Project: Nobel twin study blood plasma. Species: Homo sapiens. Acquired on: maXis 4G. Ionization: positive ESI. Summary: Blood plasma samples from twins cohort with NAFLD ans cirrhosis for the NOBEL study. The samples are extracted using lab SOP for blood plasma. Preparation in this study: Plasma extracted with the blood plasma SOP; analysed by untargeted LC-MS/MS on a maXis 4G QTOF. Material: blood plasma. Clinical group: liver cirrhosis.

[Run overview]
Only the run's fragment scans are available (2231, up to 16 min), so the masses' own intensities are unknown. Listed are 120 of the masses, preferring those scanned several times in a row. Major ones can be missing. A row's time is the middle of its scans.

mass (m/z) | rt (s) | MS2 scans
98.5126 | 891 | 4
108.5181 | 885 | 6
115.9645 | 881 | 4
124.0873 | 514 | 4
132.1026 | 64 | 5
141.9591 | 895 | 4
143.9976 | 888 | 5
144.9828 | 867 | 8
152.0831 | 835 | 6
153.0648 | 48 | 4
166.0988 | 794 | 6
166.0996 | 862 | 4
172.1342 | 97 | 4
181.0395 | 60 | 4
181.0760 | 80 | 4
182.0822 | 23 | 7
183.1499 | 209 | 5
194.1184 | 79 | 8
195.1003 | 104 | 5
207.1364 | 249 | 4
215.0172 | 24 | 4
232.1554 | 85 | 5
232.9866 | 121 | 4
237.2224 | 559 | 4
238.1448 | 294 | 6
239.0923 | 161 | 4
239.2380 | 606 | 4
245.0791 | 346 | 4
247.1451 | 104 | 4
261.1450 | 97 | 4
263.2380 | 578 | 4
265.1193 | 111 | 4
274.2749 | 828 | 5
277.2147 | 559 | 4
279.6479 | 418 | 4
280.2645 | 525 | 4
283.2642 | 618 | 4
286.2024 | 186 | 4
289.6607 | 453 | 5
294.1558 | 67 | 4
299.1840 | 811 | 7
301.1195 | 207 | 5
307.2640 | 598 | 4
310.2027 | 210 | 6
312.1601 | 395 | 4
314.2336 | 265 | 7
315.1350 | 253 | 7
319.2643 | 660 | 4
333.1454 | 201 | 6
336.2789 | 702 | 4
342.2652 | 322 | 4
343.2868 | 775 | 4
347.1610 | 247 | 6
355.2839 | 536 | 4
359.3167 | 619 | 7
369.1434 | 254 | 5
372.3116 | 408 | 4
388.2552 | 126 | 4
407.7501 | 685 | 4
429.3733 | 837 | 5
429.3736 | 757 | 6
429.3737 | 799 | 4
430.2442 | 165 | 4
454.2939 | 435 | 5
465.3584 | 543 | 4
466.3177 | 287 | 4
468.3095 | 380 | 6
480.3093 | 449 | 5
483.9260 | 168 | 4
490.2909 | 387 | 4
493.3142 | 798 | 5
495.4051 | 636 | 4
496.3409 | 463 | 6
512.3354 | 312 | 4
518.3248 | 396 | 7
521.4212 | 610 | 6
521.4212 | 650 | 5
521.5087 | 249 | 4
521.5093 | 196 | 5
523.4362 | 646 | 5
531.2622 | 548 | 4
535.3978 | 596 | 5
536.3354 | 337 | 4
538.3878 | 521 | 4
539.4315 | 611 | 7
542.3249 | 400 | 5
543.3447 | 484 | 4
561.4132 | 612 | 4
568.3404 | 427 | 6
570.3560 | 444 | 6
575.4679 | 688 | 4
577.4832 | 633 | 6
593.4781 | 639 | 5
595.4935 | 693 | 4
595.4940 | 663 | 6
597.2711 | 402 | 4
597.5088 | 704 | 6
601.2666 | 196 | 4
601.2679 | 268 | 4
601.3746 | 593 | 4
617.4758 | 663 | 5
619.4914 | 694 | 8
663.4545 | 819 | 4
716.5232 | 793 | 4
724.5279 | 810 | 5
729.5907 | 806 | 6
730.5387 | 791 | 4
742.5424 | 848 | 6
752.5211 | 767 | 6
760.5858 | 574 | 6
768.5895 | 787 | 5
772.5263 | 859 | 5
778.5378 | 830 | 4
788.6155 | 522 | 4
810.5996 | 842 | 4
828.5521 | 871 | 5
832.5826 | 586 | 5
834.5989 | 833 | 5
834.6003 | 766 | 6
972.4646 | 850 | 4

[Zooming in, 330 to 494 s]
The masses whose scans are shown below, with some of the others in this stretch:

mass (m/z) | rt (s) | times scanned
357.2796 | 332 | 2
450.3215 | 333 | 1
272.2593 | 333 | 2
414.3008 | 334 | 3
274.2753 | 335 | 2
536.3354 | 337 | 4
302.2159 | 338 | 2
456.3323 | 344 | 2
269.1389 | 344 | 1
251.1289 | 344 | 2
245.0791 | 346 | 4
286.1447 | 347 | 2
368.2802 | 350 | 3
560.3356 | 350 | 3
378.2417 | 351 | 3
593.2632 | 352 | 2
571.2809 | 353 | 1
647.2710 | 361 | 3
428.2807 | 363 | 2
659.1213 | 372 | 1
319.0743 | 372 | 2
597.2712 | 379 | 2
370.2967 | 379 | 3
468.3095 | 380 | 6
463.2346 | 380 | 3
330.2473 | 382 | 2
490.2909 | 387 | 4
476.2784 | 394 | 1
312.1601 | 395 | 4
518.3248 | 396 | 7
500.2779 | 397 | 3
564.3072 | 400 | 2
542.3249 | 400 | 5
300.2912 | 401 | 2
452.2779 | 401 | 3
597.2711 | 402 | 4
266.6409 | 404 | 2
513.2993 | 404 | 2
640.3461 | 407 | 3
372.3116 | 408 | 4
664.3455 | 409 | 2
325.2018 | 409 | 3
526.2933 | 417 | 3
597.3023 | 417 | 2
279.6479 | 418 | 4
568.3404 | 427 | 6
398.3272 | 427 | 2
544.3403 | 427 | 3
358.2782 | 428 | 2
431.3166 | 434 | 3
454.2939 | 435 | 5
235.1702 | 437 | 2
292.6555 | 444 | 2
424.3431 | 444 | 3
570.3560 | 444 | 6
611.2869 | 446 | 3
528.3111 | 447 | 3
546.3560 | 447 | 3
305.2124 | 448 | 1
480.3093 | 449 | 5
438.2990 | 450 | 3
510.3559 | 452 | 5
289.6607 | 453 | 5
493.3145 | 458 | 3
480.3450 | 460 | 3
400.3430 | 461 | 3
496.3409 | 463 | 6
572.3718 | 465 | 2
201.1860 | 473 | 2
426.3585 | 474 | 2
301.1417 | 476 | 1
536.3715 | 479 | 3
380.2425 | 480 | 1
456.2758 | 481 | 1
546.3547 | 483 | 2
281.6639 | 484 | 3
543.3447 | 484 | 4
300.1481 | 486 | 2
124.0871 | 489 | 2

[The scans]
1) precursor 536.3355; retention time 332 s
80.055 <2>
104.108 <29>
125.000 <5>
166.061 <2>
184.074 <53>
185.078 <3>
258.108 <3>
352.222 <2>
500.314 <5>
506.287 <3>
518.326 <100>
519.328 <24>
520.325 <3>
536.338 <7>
Losses from the precursor: H2O to 518.326. Assigned product ions: 518.326 C26H49NO7P+, 184.074 C5H15NO4P+, 104.108 C5H14NO+. Ion C26H51NO8P+, likely [M+H]+ of C26H50NO8P; structure open. Estimated probability 0.81.

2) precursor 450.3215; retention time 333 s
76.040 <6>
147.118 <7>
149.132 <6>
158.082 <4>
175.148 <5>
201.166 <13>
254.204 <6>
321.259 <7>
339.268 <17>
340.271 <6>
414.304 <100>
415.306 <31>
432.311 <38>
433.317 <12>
Peaks explained: 432.311 C26H42NO4+, 414.304 C26H40NO3+, 339.268 C24H35O+. Putatively Glycoursodeoxycholic acid (C26H43NO5, [M+H]+): C(C)(CCC(=O)NCC(=O)O)C1CCC2C3C(O)CC4CC(O)CCC4(C)C3CCC12C

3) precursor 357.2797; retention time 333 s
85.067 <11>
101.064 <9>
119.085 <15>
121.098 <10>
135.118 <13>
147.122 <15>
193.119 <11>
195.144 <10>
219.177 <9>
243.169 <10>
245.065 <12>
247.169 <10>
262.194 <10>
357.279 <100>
Fragments: 135.118 C10H15+, 119.085 C9H11+. Tentative composition C24H37O2+.

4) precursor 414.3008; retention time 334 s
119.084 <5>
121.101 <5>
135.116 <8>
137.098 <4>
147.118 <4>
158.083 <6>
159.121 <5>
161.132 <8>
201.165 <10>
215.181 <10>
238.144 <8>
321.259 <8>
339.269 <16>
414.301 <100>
Comes out with scan 2, and together they fit one molecule, C26H43NO5, as [M+H]+ there and [M+H-2H2O]+ here. The ion is then C26H40NO3+.

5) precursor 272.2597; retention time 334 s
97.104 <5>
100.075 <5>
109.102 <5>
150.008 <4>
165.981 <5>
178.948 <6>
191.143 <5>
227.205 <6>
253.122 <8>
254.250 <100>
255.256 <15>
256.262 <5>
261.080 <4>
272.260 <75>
Losses from the precursor: H2O to 254.250. Ion formula C16H34NO2+; adduct and structure open. A better scan would help confirm this. Estimated probability 0.97.

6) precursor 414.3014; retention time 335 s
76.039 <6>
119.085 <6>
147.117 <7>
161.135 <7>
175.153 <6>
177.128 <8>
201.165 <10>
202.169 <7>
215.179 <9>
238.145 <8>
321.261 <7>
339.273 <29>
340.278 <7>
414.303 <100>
Elutes with scan 2, and together they fit one molecule, C26H43NO5, as [M+H]+ there and [M+H-2H2O]+ here. The ion is then C26H40NO3+.

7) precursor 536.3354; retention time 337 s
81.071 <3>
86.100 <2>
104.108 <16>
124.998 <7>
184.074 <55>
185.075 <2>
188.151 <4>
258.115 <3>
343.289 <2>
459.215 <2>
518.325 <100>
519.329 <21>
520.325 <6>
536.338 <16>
Losses from the precursor: H2O to 518.325. Peaks explained: 518.325 C26H49NO7P+, 184.074 C5H15NO4P+, 104.108 C5H14NO+. Ion C26H51NO8P+, likely [M+H]+ of C26H50NO8P; structure open. Estimated probability 0.79. Likely class: Glycerophospholipids.

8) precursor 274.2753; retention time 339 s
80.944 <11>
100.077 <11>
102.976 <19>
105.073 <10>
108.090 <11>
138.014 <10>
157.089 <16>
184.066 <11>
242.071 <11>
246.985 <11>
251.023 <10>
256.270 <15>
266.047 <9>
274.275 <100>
Tentative composition C16H36NO2+.

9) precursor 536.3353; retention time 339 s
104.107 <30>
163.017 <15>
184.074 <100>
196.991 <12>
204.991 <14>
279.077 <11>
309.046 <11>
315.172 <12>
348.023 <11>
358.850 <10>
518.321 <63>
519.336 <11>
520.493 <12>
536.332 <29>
Fragments: 184.074 C5H15NO4P+, 104.107 C5H14NO+. Tentatively the lipid PC 18:1 (C26H50NO8P, [M+H]+). Estimated probability 0.56.

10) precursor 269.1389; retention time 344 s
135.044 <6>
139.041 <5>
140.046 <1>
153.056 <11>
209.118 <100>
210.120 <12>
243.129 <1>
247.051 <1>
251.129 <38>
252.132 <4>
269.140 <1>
Losses from the precursor: H2O to 251.129, C2H4O2 to 209.118. Fragment formulas: 251.129 C14H19O4+, 209.118 C12H17O3+, 153.056 C8H9O3+, 135.044 C8H7O2+. [M+H]+ of C14H20O5; best candidate, uncertain: CCCCCc1oc(CCC(=O)O)c(C(=O)O)c1C. Estimated probability 0.64.
Chance of each structure for C14H20O5 [M+H]+: CCCCCc1oc(CCC(=O)O)c(C(=O)O)c1C 64% | something else 36%

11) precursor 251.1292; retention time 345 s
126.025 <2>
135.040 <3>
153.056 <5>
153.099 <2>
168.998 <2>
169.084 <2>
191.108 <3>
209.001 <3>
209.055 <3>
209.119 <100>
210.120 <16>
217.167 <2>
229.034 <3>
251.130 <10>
Appears at about the same time as scan 10, and the two masses fit one molecule, C14H20O5, as [M+H]+ there and [M+H-H2O]+ here. The ion is then C14H19O4+.

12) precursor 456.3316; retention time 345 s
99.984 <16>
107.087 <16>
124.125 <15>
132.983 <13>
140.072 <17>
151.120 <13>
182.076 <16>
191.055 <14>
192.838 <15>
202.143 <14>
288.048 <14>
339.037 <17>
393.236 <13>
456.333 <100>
Tentative composition C25H46NO6+. A better scan would help confirm this. Some main peaks are unassigned, so the spectrum may be mixed.

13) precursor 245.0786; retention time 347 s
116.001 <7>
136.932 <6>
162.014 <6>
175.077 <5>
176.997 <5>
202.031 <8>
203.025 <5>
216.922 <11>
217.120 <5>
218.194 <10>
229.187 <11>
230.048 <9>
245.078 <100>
Tentative composition C12H14NaO4+. A better scan would help confirm this.

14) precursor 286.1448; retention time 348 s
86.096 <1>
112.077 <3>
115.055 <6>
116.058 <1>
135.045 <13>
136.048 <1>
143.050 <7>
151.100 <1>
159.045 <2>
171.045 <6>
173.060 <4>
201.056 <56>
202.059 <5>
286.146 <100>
Piperine, C17H19NO3, [M+H]+, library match (level 2). SMILES O=C(C=CC=Cc1ccc2c(c1)OCO2)N1CCCCC1

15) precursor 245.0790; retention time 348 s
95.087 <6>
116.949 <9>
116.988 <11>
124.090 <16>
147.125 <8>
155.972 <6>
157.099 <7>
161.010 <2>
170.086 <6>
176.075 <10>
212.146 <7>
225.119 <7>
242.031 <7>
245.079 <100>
Tentative composition C12H14NaO4+. A better scan would help confirm this.

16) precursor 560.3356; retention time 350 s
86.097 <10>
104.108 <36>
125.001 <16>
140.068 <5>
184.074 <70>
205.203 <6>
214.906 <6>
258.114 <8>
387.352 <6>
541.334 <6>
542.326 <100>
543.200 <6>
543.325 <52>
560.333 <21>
Losses from the precursor: H2O to 542.326. Assigned ions: 542.326 C28H49NO7P+, 258.114 C15H16NO3+, 184.074 C5H15NO4P+, 125.001 C2H6O4P+, 104.108 C5H14NO+, 86.097 C5H12N+. Likely the lipid LPC 20:4;O (C28H50NO8P, [M+H]+). Estimated probability 0.77.

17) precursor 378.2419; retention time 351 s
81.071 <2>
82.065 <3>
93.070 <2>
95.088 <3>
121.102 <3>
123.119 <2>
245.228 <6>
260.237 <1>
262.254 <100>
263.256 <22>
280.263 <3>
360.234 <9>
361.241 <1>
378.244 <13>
Ion formula C18H37NO5P+; adduct and structure open. Some main peaks are unassigned, so the spectrum may be mixed.

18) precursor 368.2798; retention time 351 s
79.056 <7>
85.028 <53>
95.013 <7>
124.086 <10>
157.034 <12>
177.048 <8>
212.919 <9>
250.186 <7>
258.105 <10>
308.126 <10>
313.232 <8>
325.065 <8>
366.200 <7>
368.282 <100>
Fragment formulas: 95.013 C5H3O2+, 85.028 C4H5O2+. Tentative composition C21H38NO4+.

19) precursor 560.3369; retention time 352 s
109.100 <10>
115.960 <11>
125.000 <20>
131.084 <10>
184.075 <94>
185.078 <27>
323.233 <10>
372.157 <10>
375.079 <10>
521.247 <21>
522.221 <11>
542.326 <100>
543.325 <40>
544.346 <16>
Losses from the precursor: H2O to 542.326. Assigned product ions: 542.326 C28H49NO7P+, 184.075 C5H15NO4P+, 125.000 C2H6O4P+. Tentative composition C28H51NO8P+. Estimated probability 0.80. Likely class: Glycerophospholipids.

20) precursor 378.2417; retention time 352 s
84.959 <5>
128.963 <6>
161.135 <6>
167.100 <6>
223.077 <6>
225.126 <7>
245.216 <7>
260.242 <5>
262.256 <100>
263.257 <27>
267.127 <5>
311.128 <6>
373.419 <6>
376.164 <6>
Ion formula C18H37NO5P+; adduct and structure open. Some main peaks are unassigned, so the spectrum may be mixed.

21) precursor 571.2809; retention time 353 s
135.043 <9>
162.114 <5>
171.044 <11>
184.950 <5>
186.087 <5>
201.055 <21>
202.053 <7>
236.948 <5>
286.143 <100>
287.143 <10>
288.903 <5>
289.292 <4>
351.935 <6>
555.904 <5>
Fragments: 201.055 C12H9O3+, 171.044 C11H7O2+, 162.114 C7H16NO3+. Ion formula C34H39N2O6+; adduct and structure open. Estimated probability 0.92.

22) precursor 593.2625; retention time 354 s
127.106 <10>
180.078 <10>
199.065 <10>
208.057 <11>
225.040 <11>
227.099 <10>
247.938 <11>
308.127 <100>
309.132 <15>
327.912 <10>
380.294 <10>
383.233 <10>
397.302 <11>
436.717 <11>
Elutes with scan 14, and the two masses fit one molecule, C17H19NO3, as [M+H]+ there and [2M+Na]+ here. The ion is then C34H38N2NaO6+.

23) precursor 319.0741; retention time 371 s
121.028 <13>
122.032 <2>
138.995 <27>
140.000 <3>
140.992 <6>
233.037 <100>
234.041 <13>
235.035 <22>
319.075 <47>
Fragment formulas: 233.037 C13H10ClO2+, 138.995 C7H4ClO+, 121.028 C7H5O2+. Fenofibric acid, C17H15ClO4, [M+H]+, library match (level 2). SMILES CC(C)(Oc1ccc(C(=O)c2ccc(Cl)cc2)cc1)C(=O)O

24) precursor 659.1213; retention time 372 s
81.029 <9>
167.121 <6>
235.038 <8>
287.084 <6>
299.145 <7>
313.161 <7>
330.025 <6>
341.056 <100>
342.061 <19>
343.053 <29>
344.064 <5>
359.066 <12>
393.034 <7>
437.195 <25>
Elutes with scan 23, and together they fit one molecule, C17H15ClO4, as [M+H]+ there and [2M+Na]+ here. The ion is then C34H30Cl2NaO8+.

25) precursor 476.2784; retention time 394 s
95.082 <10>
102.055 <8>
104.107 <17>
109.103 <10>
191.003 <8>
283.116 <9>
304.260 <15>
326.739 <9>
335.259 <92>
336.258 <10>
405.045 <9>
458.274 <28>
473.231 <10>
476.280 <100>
Fragment formulas: 335.259 C21H35O3+, 104.107 C5H14NO+, 102.055 C4H8NO2+. Ion formula C23H43NO7P+; adduct and structure open. Estimated probability 0.91. Likely class: Glycerophospholipids.

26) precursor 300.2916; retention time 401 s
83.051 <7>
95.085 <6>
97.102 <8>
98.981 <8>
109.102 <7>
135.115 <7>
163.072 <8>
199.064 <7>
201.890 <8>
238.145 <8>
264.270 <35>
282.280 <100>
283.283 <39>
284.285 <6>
Fragment formulas: 282.280 C18H36NO+, 264.270 C18H34N+, 109.102 C8H13+, 97.102 C7H13+, 95.085 C7H11+. Ion formula C18H38NO2+; adduct and structure open. Estimated probability 1.00.

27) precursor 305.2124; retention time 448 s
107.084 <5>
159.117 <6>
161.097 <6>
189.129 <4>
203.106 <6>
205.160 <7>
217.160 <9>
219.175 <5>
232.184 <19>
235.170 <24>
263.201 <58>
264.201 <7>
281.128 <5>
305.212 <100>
Assigned product ions: 263.201 C17H27O2+, 235.170 C15H23O2+, 217.160 C15H21O+, 205.160 C14H21O+, 161.097 C11H13O+, 159.117 C12H15+. Ion formula C19H29O3+; adduct and structure open. Estimated probability 0.98.

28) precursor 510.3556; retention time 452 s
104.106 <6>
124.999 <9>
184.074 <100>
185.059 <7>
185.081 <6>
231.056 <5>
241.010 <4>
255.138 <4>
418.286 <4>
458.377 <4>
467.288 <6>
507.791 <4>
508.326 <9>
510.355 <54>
Fragments: 185.081 C9H13O4+, 184.074 C5H15NO4P+, 124.999 C2H6O4P+, 104.106 C5H14NO+. LPC 17:0, C25H52NO7P, [M+H]+; lysophosphatidylcholine by its class-specific fragments.

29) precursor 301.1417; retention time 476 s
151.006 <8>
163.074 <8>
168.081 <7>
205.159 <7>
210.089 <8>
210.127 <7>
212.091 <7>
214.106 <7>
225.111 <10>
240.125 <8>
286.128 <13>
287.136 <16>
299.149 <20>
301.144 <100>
Tentative composition C16H22NaO4+. A better scan would help confirm this.

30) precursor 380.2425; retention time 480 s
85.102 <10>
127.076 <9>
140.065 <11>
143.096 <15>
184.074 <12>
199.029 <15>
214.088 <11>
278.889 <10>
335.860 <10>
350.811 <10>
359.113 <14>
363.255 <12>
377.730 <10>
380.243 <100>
By mass alone: 85.102 C6H13+.

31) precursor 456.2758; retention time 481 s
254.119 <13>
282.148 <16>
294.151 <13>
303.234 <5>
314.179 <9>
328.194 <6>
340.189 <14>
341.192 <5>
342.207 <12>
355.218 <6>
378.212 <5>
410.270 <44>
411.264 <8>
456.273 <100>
Losses from the precursor: CH2O2 to 410.270. Assigned ions: 410.270 C26H36NO3+, 342.207 C21H28NO3+, 294.151 C19H20NO2+, 254.119 C16H16NO2+. Ion C27H38NO5+, likely [M+H]+ of C27H37NO5; structure open. Estimated probability 0.72.
Chance of each structure for C27H37NO5 [M+H]+: PPAR(alpha)-MO-1, CCCCCCN(CCc1ccccc1)C(=O)COc1ccc(CC(OCC)C(=O)O)cc1 10% | COc1c(C)c(C)cc(-c2ccc(NC3(C(=O)O)CCOCC3)cc2COCC(C)C)c1C 6% | something else 84%

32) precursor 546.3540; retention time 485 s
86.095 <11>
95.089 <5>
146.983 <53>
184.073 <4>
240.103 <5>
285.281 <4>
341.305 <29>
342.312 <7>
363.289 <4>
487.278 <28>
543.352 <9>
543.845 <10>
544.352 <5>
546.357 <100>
Fragments: 341.305 C21H41O3+, 146.983 C2H5NaO4P+. Likely the lipid LPC 18:0 (C26H54NO7P, [M+Na]+). Estimated probability 0.74.

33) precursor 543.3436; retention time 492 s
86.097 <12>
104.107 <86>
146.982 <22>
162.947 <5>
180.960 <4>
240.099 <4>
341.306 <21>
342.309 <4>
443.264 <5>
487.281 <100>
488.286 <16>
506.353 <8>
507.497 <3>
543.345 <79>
Losses from the precursor: C4H8 to 487.281. By mass alone: 104.107 C5H14NO+, 86.097 C5H12N+. Commonly read as 104.107 (choline), though other structures fit.

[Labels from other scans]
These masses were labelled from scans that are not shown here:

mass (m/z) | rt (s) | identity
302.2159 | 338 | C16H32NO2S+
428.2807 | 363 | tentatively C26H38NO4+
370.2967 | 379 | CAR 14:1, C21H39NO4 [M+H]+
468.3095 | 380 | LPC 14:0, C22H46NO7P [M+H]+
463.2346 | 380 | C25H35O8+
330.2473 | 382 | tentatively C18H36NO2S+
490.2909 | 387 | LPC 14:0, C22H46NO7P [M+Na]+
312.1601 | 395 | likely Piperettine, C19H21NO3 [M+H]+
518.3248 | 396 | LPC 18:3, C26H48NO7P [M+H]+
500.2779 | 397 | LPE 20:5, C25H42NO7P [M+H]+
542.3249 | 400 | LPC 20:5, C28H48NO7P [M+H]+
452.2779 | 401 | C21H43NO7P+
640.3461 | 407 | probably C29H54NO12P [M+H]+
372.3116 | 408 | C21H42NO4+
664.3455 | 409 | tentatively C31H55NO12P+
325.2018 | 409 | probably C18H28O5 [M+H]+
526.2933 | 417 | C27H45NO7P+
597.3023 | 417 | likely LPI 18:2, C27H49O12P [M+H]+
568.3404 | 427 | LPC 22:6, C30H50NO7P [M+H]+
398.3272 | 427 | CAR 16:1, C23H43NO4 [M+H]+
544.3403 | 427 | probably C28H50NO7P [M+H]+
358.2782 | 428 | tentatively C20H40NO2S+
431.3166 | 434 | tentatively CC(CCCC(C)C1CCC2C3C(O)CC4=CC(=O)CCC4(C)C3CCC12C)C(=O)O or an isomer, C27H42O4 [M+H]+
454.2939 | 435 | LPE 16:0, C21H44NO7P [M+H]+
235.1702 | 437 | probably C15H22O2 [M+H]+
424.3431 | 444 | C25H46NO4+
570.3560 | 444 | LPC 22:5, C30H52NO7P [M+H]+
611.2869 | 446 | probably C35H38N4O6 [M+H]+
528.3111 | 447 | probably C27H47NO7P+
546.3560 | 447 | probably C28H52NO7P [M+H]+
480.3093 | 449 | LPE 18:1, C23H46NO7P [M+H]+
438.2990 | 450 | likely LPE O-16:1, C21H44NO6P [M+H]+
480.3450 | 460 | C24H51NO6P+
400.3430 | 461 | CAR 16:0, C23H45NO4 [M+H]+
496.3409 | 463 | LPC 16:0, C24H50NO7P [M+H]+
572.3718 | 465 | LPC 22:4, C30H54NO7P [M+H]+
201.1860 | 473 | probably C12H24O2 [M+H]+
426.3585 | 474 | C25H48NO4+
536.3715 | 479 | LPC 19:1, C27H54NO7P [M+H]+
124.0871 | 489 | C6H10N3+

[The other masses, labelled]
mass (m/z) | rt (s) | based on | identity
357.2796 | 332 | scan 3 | tentatively C24H37O2+
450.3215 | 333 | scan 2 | putatively Glycoursodeoxycholic acid, C26H43NO5 [M+H]+
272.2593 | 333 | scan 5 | probably C16H34NO2+
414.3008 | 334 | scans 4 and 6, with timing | probably [M+H-2H2O]+ of the molecule that gives 450.3215 (putatively Glycoursodeoxycholic acid)
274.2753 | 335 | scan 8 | tentatively C16H36NO2+
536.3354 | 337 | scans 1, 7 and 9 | tentatively PC 18:1, C26H50NO8P [M+H]+
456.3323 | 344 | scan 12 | tentatively C25H46NO6+ (the spectrum may be mixed)
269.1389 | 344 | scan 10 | tentatively CCCCCc1oc(CCC(=O)O)c(C(=O)O)c1C, C14H20O5 [M+H]+
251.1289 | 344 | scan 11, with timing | probably [M+H-H2O]+ of the molecule that gives 269.1389 (tentatively CCCCCc1oc(CCC(=O)O)c(C(=O)O)c1C)
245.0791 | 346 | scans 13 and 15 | tentatively C12H14NaO4+
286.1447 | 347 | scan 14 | putatively Piperine, C17H19NO3 [M+H]+
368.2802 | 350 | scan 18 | tentatively C21H38NO4+
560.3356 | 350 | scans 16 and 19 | likely LPC 20:4;O, C28H50NO8P [M+H]+
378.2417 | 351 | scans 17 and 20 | probably C18H37NO5P+ (the spectrum may be mixed)
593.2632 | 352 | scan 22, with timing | probably [2M+Na]+ of the molecule that gives 286.1447 (putatively Piperine)
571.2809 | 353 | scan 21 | C34H39N2O6+
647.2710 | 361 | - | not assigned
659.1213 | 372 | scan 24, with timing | probably [2M+Na]+ of the molecule that gives 319.0743 (putatively Fenofibric acid)
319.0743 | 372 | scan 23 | putatively Fenofibric acid, C17H15ClO4 [M+H]+
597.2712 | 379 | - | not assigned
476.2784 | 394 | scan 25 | C23H43NO7P+
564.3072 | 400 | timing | probably [M+Na]+ of the molecule that gives 542.3249 (LPC 20:5)
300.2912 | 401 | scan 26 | C18H38NO2+
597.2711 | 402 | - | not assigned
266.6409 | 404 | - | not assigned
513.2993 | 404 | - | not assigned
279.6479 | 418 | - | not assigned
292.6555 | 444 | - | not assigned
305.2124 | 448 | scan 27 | C19H29O3+
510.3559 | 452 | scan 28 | LPC 17:0, C25H52NO7P [M+H]+
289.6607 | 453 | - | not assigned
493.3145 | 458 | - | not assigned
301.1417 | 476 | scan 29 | tentatively C16H22NaO4+
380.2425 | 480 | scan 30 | not assigned
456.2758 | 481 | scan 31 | probably C27H37NO5 [M+H]+
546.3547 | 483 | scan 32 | likely LPC 18:0, C26H54NO7P [M+Na]+
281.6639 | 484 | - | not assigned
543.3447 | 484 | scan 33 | not assigned
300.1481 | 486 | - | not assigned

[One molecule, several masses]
- At 333 s, 2 masses probably come from one molecule, putatively Glycoursodeoxycholic acid (C26H43NO5): 450.3215 [M+H]+ and 414.3008 [M+H-2H2O]+.
- At 344 s, 2 masses probably come from one molecule, tentatively CCCCCc1oc(CCC(=O)O)c(C(=O)O)c1C (C14H20O5): 269.1389 [M+H]+ and 251.1289 [M+H-H2O]+.
- At 347 s, 2 masses probably come from one molecule, putatively Piperine (C17H19NO3): 286.1447 [M+H]+ and 593.2632 [2M+Na]+.
- At 372 s, 2 masses probably come from one molecule, putatively Fenofibric acid (C17H15ClO4): 319.0743 [M+H]+ and 659.1213 [2M+Na]+.
- At 400 s, 2 masses probably come from one molecule, LPC 20:5 (C28H48NO7P): 542.3249 [M+H]+ and 564.3072 [M+Na]+.